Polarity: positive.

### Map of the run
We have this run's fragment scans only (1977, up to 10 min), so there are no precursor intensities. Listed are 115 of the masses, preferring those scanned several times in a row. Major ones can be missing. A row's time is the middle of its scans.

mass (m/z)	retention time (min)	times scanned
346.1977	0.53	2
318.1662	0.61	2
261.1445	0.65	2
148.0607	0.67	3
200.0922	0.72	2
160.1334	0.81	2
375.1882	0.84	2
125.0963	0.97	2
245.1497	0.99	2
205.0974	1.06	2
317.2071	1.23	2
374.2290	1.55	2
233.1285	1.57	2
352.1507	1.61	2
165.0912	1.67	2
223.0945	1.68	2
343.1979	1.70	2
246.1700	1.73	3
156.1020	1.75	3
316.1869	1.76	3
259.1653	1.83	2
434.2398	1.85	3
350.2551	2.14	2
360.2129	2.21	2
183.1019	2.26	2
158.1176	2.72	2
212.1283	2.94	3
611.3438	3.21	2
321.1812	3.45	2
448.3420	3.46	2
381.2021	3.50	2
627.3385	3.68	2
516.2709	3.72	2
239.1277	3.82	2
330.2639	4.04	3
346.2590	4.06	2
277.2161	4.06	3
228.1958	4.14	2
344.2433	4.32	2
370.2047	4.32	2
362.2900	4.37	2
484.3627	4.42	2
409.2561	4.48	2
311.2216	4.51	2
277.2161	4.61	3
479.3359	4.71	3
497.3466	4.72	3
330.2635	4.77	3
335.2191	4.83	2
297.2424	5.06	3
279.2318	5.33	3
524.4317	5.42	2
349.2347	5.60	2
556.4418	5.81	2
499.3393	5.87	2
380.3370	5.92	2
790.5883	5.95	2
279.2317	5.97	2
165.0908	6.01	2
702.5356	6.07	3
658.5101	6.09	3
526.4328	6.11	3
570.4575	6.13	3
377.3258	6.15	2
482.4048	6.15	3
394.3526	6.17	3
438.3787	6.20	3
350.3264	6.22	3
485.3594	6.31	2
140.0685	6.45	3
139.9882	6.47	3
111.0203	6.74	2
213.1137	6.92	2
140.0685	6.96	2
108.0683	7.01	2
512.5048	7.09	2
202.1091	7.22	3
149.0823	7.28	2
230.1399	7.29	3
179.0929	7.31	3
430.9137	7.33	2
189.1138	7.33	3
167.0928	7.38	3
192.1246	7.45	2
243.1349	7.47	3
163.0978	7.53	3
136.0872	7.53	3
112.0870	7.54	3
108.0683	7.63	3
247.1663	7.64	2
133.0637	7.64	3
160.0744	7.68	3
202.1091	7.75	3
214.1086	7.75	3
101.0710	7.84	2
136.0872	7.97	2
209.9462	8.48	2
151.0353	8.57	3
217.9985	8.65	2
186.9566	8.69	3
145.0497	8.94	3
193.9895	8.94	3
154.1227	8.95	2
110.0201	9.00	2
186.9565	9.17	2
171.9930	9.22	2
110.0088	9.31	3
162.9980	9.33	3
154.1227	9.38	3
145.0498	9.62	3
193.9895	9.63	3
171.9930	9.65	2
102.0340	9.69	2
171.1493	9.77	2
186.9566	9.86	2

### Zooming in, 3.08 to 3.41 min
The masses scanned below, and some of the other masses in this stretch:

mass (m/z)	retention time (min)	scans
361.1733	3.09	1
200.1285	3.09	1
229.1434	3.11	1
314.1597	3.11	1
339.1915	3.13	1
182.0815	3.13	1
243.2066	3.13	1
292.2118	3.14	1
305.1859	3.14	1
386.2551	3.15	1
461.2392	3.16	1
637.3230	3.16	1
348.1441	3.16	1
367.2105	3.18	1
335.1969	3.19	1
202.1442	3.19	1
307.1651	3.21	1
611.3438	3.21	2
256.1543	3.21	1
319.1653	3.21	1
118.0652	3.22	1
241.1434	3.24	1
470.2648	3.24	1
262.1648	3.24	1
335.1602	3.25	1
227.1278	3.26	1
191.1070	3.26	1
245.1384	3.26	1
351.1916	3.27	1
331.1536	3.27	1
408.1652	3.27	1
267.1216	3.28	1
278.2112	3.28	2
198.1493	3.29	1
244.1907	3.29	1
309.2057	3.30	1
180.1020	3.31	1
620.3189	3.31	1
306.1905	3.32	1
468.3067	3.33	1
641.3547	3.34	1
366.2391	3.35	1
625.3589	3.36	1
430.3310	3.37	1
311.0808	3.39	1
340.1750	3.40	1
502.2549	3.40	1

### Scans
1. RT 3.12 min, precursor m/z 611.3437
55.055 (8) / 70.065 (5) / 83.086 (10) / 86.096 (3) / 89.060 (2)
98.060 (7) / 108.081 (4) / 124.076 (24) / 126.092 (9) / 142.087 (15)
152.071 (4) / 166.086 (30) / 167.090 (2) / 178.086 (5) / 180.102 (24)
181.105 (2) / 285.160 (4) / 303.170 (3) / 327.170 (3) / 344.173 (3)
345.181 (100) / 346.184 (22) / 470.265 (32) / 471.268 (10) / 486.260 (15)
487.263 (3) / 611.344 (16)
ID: Likely formula C33H46N4O7 ([M+H]+, ion C33H47N4O7+). (p = 0.86). Class: Tetrapyrroles and derivatives.
Candidates for C33H46N4O7 [M+H]+, with the chance of each:
- 9% CCC1C(C=C2NC(Cc3[nH]c(CC4NC(=O)C(C(C)O)=C4C)c(C)c3CCC(=O)O)=C(CCC(=O)O)C2C)NC(=O)C1C
- 7% CCC1C(CC2=NC(Cc3[nH]c(CC4NC(=O)C(CCO)=C4C)c(C)c3CCC(=O)O)C(CCC(=O)O)=C2C)NC(=O)C1C (in silico)
- 4% CCC1=C(C)C(Cc2[nH]c(Cc3[nH]c(CC4NC(=O)C(C)C4CCO)c(C)c3CCC(=O)O)c(CCC(=O)O)c2C)NC1=O (in silico)
- 80% something else
Peaks:
- 611.344 precursor
- 486.260 C26H36N3O6+
- 470.265 C26H36N3O5+
- 345.181 C19H25N2O4+
- 285.160 C17H21N2O2+
- 180.102 C10H14NO2+
- 178.086 C10H12NO2+
- 166.086 C9H12NO2+
- 152.071 C8H10NO2+
- 142.087 C7H12NO2+
- 126.092 C7H12NO+
- 124.076 C7H10NO+
- 98.060 C5H8NO+
- 83.086 C6H11+
- 70.065 C4H8N+
- 55.055 C4H7+

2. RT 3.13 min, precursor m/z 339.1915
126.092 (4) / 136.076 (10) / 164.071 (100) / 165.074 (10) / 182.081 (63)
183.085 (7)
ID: Ranked ion formulas (unconfirmed): C17H27N2O5+ 0.86. If right, neutral C17H26N2O5, [M+H]+. Under C17H27N2O5+: assigned product ions: 182.081 C9H12NO3+, 164.071 C9H10NO2+, 136.076 C8H10NO+.

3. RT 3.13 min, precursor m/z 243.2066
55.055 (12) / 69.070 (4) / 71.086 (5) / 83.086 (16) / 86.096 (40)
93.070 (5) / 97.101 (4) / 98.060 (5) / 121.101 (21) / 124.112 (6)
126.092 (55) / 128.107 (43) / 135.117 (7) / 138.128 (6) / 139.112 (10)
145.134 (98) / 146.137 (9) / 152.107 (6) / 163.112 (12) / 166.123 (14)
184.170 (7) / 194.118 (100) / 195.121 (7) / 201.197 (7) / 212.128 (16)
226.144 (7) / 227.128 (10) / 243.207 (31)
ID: Ion formula probably C13H27N2O2+. The call may need more than this one scan. (p = 0.61).
Peaks:
- 243.207 precursor
- 201.197 C11H25N2O+
- 184.170 C11H22NO+
- 166.123 C10H16NO+
- 145.134 C7H17N2O+
- 139.112 C9H15O+
- 138.128 C9H16N+
- 135.117 C10H15+
- 128.107 C7H14NO+
- 126.092 C7H12NO+
- 124.112 C8H14N+
- 121.101 C9H13+
- 98.060 C5H8NO+
- 97.101 C7H13+
- 93.070 C7H9+
- 86.096 C5H12N+
- 83.086 C6H11+
- 71.086 C5H11+
- 69.070 C5H9+
- 55.055 C4H7+

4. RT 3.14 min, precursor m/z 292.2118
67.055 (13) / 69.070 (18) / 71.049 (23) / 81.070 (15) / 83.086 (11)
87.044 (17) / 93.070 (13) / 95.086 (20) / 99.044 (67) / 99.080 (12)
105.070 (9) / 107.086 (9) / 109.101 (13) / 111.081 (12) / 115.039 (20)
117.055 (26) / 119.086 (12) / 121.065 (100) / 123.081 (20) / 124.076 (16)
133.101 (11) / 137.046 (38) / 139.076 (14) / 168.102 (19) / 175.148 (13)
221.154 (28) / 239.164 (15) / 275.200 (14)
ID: Tentatively the lipid FA 14:1;O3 (C14H26O5, [M+NH4]+). (p = 0.68).
Peaks:
- 239.164 C14H23O3+
- 221.154 C14H21O2+
- 175.148 C13H19+
- 139.076 C8H11O2+
- 133.101 C10H13+
- 123.081 C8H11O+
- 121.065 C8H9O+
- 119.086 C9H11+
- 117.055 C5H9O3+
- 115.039 C5H7O3+
- 111.081 C7H11O+
- 109.101 C8H13+
- 107.086 C8H11+
- 105.070 C8H9+
- 99.080 C6H11O+
- 99.044 C5H7O2+
- 95.086 C7H11+
- 93.070 C7H9+
- 87.044 C4H7O2+
- 83.086 C6H11+
- 81.070 C6H9+
- 71.049 C4H7O+
- 69.070 C5H9+
- 67.055 C5H7+

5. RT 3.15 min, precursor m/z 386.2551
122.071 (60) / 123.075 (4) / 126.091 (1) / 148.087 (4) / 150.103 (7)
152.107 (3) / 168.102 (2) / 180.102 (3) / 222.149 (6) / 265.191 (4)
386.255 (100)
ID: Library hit: buspirone; C21H31N5O2; [M+H]+; O=C1CC2(CCCC2)CC(=O)N1CCCCN1CCN(c2ncccn2)CC1. Isomers are not excluded. (Diazinanes).
Peaks:
- 386.255 precursor
- 265.191 C15H25N2O2+
- 222.149 C13H20NO2+ (piece *CCCCN1C(=O)CC2(CCCC2)CC1=O)
- 180.102 C10H14NO2+ (piece *CN1C(=O)CC2(CCCC2)CC1=O)
- 168.102 C9H14NO2+ (piece *N1C(=O)CC2(CCCC2)CC1=O)
- 152.107 C9H14NO+
- 150.103 C8H12N3+
- 148.087 C8H10N3+
- 122.071 C6H8N3+

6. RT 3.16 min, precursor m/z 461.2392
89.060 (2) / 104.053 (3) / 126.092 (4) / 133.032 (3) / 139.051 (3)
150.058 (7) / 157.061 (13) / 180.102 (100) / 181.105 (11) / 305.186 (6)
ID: Low-mass fragments fit 157.061 C6H9N2O3+. Ranked ion formulas (unconfirmed): C23H33N4O6+ 0.31.

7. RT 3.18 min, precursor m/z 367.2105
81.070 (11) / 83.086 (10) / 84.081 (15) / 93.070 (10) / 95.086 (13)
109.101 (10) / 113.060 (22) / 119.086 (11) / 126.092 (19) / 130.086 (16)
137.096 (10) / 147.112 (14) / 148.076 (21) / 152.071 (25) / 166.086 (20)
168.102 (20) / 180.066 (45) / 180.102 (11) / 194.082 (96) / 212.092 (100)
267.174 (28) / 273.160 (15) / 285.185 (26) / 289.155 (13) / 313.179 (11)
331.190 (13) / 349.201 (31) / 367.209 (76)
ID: Losses from the precursor: H2O to 349.201, 2 H2O to 331.190, 3 H2O to 313.179. Low-mass fragments fit 152.071 C8H10NO2+, 137.096 C9H13O+, 130.086 C6H12NO2+, 126.092 C7H12NO+, 119.086 C9H11+, 113.060 C6H9O2+, 109.101 C8H13+, 95.086 C7H11+, 93.070 C7H9+, 84.081 C5H10N+, 83.086 C6H11+, 81.070 C6H9+. Often a marker: 84.081 (lysine or pipecolate immonium); isomers are possible.

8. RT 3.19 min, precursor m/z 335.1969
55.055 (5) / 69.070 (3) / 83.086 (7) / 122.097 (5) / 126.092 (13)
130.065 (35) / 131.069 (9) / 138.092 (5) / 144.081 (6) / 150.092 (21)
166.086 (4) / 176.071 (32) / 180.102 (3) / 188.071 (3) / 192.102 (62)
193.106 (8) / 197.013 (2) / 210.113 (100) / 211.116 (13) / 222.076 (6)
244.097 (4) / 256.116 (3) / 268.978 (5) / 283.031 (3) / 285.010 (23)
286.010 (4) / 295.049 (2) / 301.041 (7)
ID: Low-mass fragments fit 150.092 C9H12NO+, 144.081 C10H10N+, 130.065 C9H8N+, 126.092 C7H12NO+, 122.097 C8H12N+, 83.086 C6H11+. Often a marker: 130.065 (indole methylene); isomers are possible. Ranked ion formulas (unconfirmed): C18H27N2O4+ 0.30.

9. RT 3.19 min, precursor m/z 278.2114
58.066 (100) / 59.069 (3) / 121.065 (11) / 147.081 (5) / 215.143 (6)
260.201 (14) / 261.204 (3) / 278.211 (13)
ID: Venlafaxine, C17H27NO2, [M+H]+, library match (level 2). SMILES COc1ccc(C(CN(C)C)C2(O)CCCCC2)cc1 The spectrum does not separate it from Zenidolol (Cc1ccc(OCC(O)C(C)NC(C)C)c2c1CCC2).
Peaks:
- 278.211 precursor
- 260.201 C17H26NO+
- 215.143 C15H19O+
- 147.081 C10H11O+
- 121.065 C8H9O+
- 58.066 C3H8N+

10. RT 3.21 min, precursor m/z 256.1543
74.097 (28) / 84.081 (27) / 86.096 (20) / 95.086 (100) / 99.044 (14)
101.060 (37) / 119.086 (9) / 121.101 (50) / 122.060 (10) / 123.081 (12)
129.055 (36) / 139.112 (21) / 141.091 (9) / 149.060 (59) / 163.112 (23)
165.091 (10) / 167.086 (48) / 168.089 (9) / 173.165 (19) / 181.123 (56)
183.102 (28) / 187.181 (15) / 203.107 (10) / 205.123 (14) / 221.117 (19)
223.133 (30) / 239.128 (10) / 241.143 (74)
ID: Ion formula probably C13H22NO4+. (p = 0.81).
Peaks:
- 239.128 C13H19O4+
- 221.117 C13H17O3+
- 203.107 C13H15O2+
- 183.102 C10H15O3+
- 181.123 C11H17O2+
- 167.086 C13H11+
- 165.091 C10H13O2+
- 163.112 C11H15O+
- 141.091 C8H13O2+
- 139.112 C9H15O+
- 129.055 C6H9O3+
- 123.081 C8H11O+
- 121.101 C9H13+
- 119.086 C9H11+
- 101.060 C5H9O2+
- 99.044 C5H7O2+
- 95.086 C7H11+

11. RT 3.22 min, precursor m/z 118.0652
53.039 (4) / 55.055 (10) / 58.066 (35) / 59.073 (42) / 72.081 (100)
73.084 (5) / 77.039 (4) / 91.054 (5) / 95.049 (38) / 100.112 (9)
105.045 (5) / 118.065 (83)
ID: Composition C8H8N+; not identified further.

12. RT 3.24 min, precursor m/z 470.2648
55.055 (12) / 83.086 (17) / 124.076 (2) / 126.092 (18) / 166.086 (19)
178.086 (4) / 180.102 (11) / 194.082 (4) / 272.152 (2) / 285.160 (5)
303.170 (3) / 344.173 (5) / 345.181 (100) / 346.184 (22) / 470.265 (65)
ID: Ion formula probably C26H36N3O5+. Possibly formed in the source. (p = 0.90).
Peaks:
- 470.265 precursor
- 345.181 C19H25N2O4+
- 285.160 C17H21N2O2+
- 180.102 C10H14NO2+
- 166.086 C9H12NO2+
- 126.092 C7H12NO+
- 83.086 C6H11+
- 55.055 C4H7+

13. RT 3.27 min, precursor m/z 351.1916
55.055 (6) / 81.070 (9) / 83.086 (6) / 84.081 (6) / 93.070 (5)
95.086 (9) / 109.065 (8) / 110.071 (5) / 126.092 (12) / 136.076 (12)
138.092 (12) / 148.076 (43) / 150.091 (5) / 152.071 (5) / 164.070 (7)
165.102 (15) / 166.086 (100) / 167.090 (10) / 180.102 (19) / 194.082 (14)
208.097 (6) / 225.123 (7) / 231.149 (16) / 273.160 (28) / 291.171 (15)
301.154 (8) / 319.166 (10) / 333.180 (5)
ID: Ion formula probably C18H27N2O5+. (p = 0.64).
Peaks:
- 333.180 C18H25N2O4+
- 319.166 C17H23N2O4+
- 301.154 C17H21N2O3+
- 291.171 C16H23N2O3+
- 273.160 C16H21N2O2+
- 231.149 C14H19N2O+
- 225.123 C11H17N2O3+
- 208.097 C11H14NO3+
- 194.082 C10H12NO3+
- 180.102 C10H14NO2+
- 166.086 C9H12NO2+
- 165.102 C9H13N2O+
- 164.070 C9H10NO2+
- 152.071 C8H10NO2+
- 150.091 C9H12NO+
- 148.076 C9H10NO+
- 138.092 C8H12NO+
- 136.076 C8H10NO+
- 126.092 C7H12NO+
- 109.065 C7H9O+
- 95.086 C7H11+
- 93.070 C7H9+
- 84.081 C5H10N+
- 83.086 C6H11+
- 81.070 C6H9+
- 55.055 C4H7+

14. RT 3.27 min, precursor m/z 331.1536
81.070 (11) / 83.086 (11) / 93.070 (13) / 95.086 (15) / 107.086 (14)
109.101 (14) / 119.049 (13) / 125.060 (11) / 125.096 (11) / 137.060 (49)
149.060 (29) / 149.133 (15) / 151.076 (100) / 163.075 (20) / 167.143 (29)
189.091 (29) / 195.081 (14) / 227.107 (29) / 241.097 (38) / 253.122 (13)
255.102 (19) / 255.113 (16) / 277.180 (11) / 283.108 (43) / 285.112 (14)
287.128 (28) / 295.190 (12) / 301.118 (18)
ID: Ion formula probably C19H23O5+. (p = 0.80).
Peaks:
- 287.128 C17H19O4+
- 255.102 C16H15O3+
- 253.122 C17H17O2+
- 227.107 C15H15O2+
- 195.081 C14H11O+
- 189.091 C12H13O2+
- 167.143 C11H19O+
- 163.075 C10H11O2+
- 151.076 C9H11O2+
- 149.133 C11H17+
- 149.060 C9H9O2+
- 137.060 C8H9O2+
- 125.096 C8H13O+
- 125.060 C7H9O2+
- 119.049 C8H7O+
- 109.101 C8H13+
- 107.086 C8H11+
- 95.086 C7H11+
- 93.070 C7H9+
- 83.086 C6H11+
- 81.070 C6H9+

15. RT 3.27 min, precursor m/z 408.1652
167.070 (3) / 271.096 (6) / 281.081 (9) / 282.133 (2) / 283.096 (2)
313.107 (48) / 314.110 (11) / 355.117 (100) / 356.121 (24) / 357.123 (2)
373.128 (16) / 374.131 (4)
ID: [M+NH4]+ of C20H22O8; best candidate, uncertain: COc1cc(CCC(=O)O)cc(-c2cc(CCC(=O)O)cc(OC)c2O)c1O. (p = 0.64). Class: Phenylpropanoic acids.
Candidates for C20H22O8 [M+NH4]+, with the chance of each:
- 64% COc1cc(CCC(=O)O)cc(-c2cc(CCC(=O)O)cc(OC)c2O)c1O
- 36% something else
Peaks:
- 373.128 C20H21O7+
- 355.117 C20H19O6+
- 313.107 C18H17O5+
- 281.081 C17H13O4+
- 271.096 C16H15O4+

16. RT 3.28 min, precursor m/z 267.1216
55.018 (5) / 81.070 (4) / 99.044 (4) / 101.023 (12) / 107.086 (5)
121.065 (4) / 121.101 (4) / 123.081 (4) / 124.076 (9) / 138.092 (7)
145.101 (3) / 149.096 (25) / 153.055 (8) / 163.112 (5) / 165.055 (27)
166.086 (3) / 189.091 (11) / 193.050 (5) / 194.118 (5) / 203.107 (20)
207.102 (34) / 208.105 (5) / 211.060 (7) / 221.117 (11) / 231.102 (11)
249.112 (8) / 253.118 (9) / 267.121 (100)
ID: Losses from the precursor: H2O to 249.112, 2 H2O to 231.102, CH2O2 to 221.117, C2H4O2 to 207.102. Low-mass fragments fit 163.112 C11H15O+, 153.055 C8H9O3+, 149.096 C10H13O+, 145.101 C11H13+, 138.092 C8H12NO+, 124.076 C7H10NO+, 123.081 C8H11O+, 121.101 C9H13+, 121.065 C8H9O+, 107.086 C8H11+, 101.023 C4H5O3+, 99.044 C5H7O2+, 81.070 C6H9+, 55.018 C3H3O+.

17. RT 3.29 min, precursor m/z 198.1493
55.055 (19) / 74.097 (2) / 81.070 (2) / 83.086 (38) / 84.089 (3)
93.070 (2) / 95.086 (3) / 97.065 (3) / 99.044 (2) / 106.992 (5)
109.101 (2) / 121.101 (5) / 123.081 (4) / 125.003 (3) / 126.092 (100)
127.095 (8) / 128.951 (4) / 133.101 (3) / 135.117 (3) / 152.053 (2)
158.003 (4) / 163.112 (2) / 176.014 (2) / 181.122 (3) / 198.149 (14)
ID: Ion formula probably C11H20NO2+. (p = 0.66).
Peaks:
- 198.149 precursor
- 126.092 C7H12NO+
- 123.081 C8H11O+
- 121.101 C9H13+
- 83.086 C6H11+
- 55.055 C4H7+

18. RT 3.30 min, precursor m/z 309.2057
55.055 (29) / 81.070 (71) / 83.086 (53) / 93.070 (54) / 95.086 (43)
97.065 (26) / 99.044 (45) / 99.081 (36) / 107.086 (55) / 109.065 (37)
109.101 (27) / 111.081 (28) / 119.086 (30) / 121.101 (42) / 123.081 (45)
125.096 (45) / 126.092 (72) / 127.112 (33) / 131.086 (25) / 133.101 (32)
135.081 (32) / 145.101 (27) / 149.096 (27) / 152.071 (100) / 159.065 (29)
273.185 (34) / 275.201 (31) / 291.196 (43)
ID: Composition C18H29O4+; not identified further. (p = 0.96).
Peaks:
- 291.196 C18H27O3+
- 273.185 C18H25O2+
- 159.065 C7H11O4+
- 149.096 C10H13O+
- 145.101 C11H13+
- 135.081 C9H11O+
- 133.101 C10H13+
- 131.086 C10H11+
- 127.112 C8H15O+
- 125.096 C8H13O+
- 123.081 C8H11O+
- 121.101 C9H13+
- 119.086 C9H11+
- 111.081 C7H11O+
- 109.101 C8H13+
- 109.065 C7H9O+
- 107.086 C8H11+
- 99.081 C6H11O+
- 99.044 C5H7O2+
- 97.065 C6H9O+
- 95.086 C7H11+
- 93.070 C7H9+
- 83.086 C6H11+
- 81.070 C6H9+
- 55.055 C4H7+

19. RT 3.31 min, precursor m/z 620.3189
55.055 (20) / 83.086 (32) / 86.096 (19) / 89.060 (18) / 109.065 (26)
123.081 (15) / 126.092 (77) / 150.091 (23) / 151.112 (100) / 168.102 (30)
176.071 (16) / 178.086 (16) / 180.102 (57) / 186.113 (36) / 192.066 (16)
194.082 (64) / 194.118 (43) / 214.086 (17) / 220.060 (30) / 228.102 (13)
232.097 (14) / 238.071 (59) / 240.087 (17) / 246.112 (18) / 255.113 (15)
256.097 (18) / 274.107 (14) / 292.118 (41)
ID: Ranked ion formulas (unconfirmed): C29H51NO11P+ 0.60. If right, neutral C29H50NO11P, [M+H]+. Under C29H51NO11P+: fragment formulas: 292.118 C15H18NO5+, 274.107 C15H16NO4+, 256.097 C15H14NO3+, 246.112 C14H16NO3+, 240.087 C11H14NO5+, 238.071 C11H12NO5+, 232.097 C13H14NO3+, 228.102 C14H14NO2+, 220.060 C11H10NO4+, 214.086 C13H12NO2+, 194.118 C11H16NO2+, 194.082 C10H12NO3+, 192.066 C10H10NO3+, 186.113 C9H16NO3+, 180.102 C10H14NO2+, 178.086 C10H12NO2+, 176.071 C10H10NO2+, 168.102 C9H14NO2+, 151.112 C10H15O+, 150.091 C9H12NO+, 126.092 C7H12NO+, 123.081 C8H11O+, 109.065 C7H9O+, 89.060 C4H9O2+, 86.096 C5H12N+, 83.086 C6H11+, 55.055 C4H7+.

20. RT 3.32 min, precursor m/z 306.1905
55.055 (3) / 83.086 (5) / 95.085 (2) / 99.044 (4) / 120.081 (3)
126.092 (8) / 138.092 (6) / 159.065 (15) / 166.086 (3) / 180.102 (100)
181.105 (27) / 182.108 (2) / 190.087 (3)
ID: Ion formula probably C14H28NO6+. A better scan would help confirm this. Much of the strong signal is not assigned to this ion.

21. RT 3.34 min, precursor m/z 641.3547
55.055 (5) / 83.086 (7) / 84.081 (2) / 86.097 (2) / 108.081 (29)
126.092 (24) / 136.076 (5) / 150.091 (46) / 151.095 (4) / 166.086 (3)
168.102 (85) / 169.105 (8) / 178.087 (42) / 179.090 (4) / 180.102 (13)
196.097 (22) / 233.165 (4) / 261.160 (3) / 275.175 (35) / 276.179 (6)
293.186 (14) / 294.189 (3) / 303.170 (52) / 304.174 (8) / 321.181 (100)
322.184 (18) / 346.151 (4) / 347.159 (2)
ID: Composition C34H49N4O8+; not identified further. This ion alone may not settle the call. (p = 0.90).
Peaks:
- 321.181 C17H25N2O4+
- 303.170 C17H23N2O3+
- 293.186 C16H25N2O3+
- 275.175 C16H23N2O2+
- 233.165 C14H21N2O+
- 196.097 C10H14NO3+
- 180.102 C10H14NO2+
- 178.087 C10H12NO2+
- 168.102 C9H14NO2+
- 150.091 C9H12NO+
- 136.076 C8H10NO+
- 126.092 C7H12NO+
- 108.081 C7H10N+
- 83.086 C6H11+
- 55.055 C4H7+

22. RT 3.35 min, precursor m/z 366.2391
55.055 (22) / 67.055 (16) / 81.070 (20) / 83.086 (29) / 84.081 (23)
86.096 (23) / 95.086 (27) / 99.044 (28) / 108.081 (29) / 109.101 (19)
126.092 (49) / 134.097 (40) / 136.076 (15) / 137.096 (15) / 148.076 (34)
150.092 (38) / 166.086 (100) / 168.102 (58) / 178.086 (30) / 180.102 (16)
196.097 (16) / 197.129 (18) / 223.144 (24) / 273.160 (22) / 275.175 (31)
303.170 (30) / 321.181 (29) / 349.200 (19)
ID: Losses from the precursor: C2H7N to 321.181, C3H9NO2 to 275.175. Ranked ion formulas (unconfirmed): C19H32N3O4+ 0.78. If right, neutral C19H31N3O4, [M+H]+. Under C19H32N3O4+: fragment formulas: 321.181 C17H25N2O4+, 303.170 C17H23N2O3+, 275.175 C16H23N2O2+, 273.160 C16H21N2O2+, 223.144 C12H19N2O2+, 197.129 C10H17N2O2+, 196.097 C10H14NO3+, 180.102 C10H14NO2+, 178.086 C10H12NO2+, 168.102 C9H14NO2+, 166.086 C9H12NO2+, 150.092 C9H12NO+, 148.076 C9H10NO+, 137.096 C9H13O+, 136.076 C8H10NO+, 134.097 C9H12N+, 126.092 C7H12NO+, 109.101 C8H13+, 108.081 C7H10N+, 99.044 C5H7O2+, 95.086 C7H11+, 86.096 C5H12N+, 84.081 C5H10N+, 83.086 C6H11+, 81.070 C6H9+, 67.055 C5H7+, 55.055 C4H7+.

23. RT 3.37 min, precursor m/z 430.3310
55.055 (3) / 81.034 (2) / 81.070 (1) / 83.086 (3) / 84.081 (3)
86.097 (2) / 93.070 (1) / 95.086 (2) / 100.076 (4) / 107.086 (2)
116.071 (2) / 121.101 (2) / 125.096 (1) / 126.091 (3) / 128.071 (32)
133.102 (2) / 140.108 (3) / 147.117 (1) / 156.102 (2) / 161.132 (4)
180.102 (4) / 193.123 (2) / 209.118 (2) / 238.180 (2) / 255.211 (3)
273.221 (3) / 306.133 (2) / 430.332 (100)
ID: Likely formula C27H43NO3 ([M+H]+, ion C27H44NO3+). (p = 0.87).
Peaks:
- 430.332 precursor
- 273.221 C19H29O+
- 255.211 C19H27+
- 238.180 C14H24NO2+
- 209.118 C12H17O3+
- 193.123 C12H17O2+
- 180.102 C10H14NO2+
- 161.132 C12H17+
- 156.102 C8H14NO2+
- 147.117 C11H15+
- 140.108 C8H14NO+
- 133.102 C10H13+
- 128.071 C6H10NO2+
- 126.091 C7H12NO+
- 125.096 C8H13O+
- 121.101 C9H13+
- 116.071 C5H10NO2+
- 107.086 C8H11+
- 100.076 C5H10NO+
- 95.086 C7H11+
- 93.070 C7H9+
- 86.097 C5H12N+
- 84.081 C5H10N+
- 83.086 C6H11+
- 81.070 C6H9+
- 81.034 C5H5O+
- 55.055 C4H7+

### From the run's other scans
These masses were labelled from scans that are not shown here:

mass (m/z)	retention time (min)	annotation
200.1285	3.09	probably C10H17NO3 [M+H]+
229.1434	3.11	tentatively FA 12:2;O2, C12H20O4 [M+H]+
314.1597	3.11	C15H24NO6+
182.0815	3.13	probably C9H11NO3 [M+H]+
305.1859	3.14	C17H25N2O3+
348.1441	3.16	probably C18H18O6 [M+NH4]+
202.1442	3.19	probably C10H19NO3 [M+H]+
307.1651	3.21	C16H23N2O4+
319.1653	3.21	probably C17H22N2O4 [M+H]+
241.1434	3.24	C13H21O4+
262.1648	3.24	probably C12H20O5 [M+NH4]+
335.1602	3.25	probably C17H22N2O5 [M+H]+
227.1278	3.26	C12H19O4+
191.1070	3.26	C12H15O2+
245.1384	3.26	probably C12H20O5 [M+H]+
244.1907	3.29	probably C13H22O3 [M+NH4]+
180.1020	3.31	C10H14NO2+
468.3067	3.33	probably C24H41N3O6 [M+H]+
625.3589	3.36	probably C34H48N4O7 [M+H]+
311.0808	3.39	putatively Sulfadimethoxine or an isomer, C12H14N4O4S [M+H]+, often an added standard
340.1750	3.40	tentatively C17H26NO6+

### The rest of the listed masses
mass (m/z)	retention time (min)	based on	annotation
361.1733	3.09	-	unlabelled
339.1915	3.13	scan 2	unlabelled
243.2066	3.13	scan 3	tentatively C13H27N2O2+
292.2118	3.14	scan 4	tentatively FA 14:1;O3, C14H26O5 [M+NH4]+
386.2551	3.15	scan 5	putatively buspirone, C21H31N5O2 [M+H]+
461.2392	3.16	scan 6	unlabelled
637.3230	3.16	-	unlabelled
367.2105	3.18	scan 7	unlabelled
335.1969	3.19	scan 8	unlabelled
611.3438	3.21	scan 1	probably C33H46N4O7 [M+H]+
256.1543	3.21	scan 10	tentatively C13H22NO4+
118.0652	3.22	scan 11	probably C8H8N+
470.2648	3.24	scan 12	tentatively C26H36N3O5+
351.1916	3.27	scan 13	tentatively C18H27N2O5+
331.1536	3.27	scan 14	tentatively C19H23O5+
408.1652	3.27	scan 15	tentatively COc1cc(CCC(=O)O)cc(-c2cc(CCC(=O)O)cc(OC)c2O)c1O, C20H22O8 [M+NH4]+
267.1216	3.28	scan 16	unlabelled
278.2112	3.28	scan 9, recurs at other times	putatively Venlafaxine or an isomer, C17H27NO2 [M+H]+ (perhaps background, or a peak's tail)
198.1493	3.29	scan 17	tentatively C11H20NO2+
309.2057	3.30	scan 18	C18H29O4+
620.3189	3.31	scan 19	unlabelled
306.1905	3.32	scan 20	tentatively C14H28NO6+ (the spectrum may be mixed)
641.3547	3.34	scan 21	probably C34H49N4O8+
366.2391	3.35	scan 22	unlabelled
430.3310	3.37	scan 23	probably C27H43NO3 [M+H]+
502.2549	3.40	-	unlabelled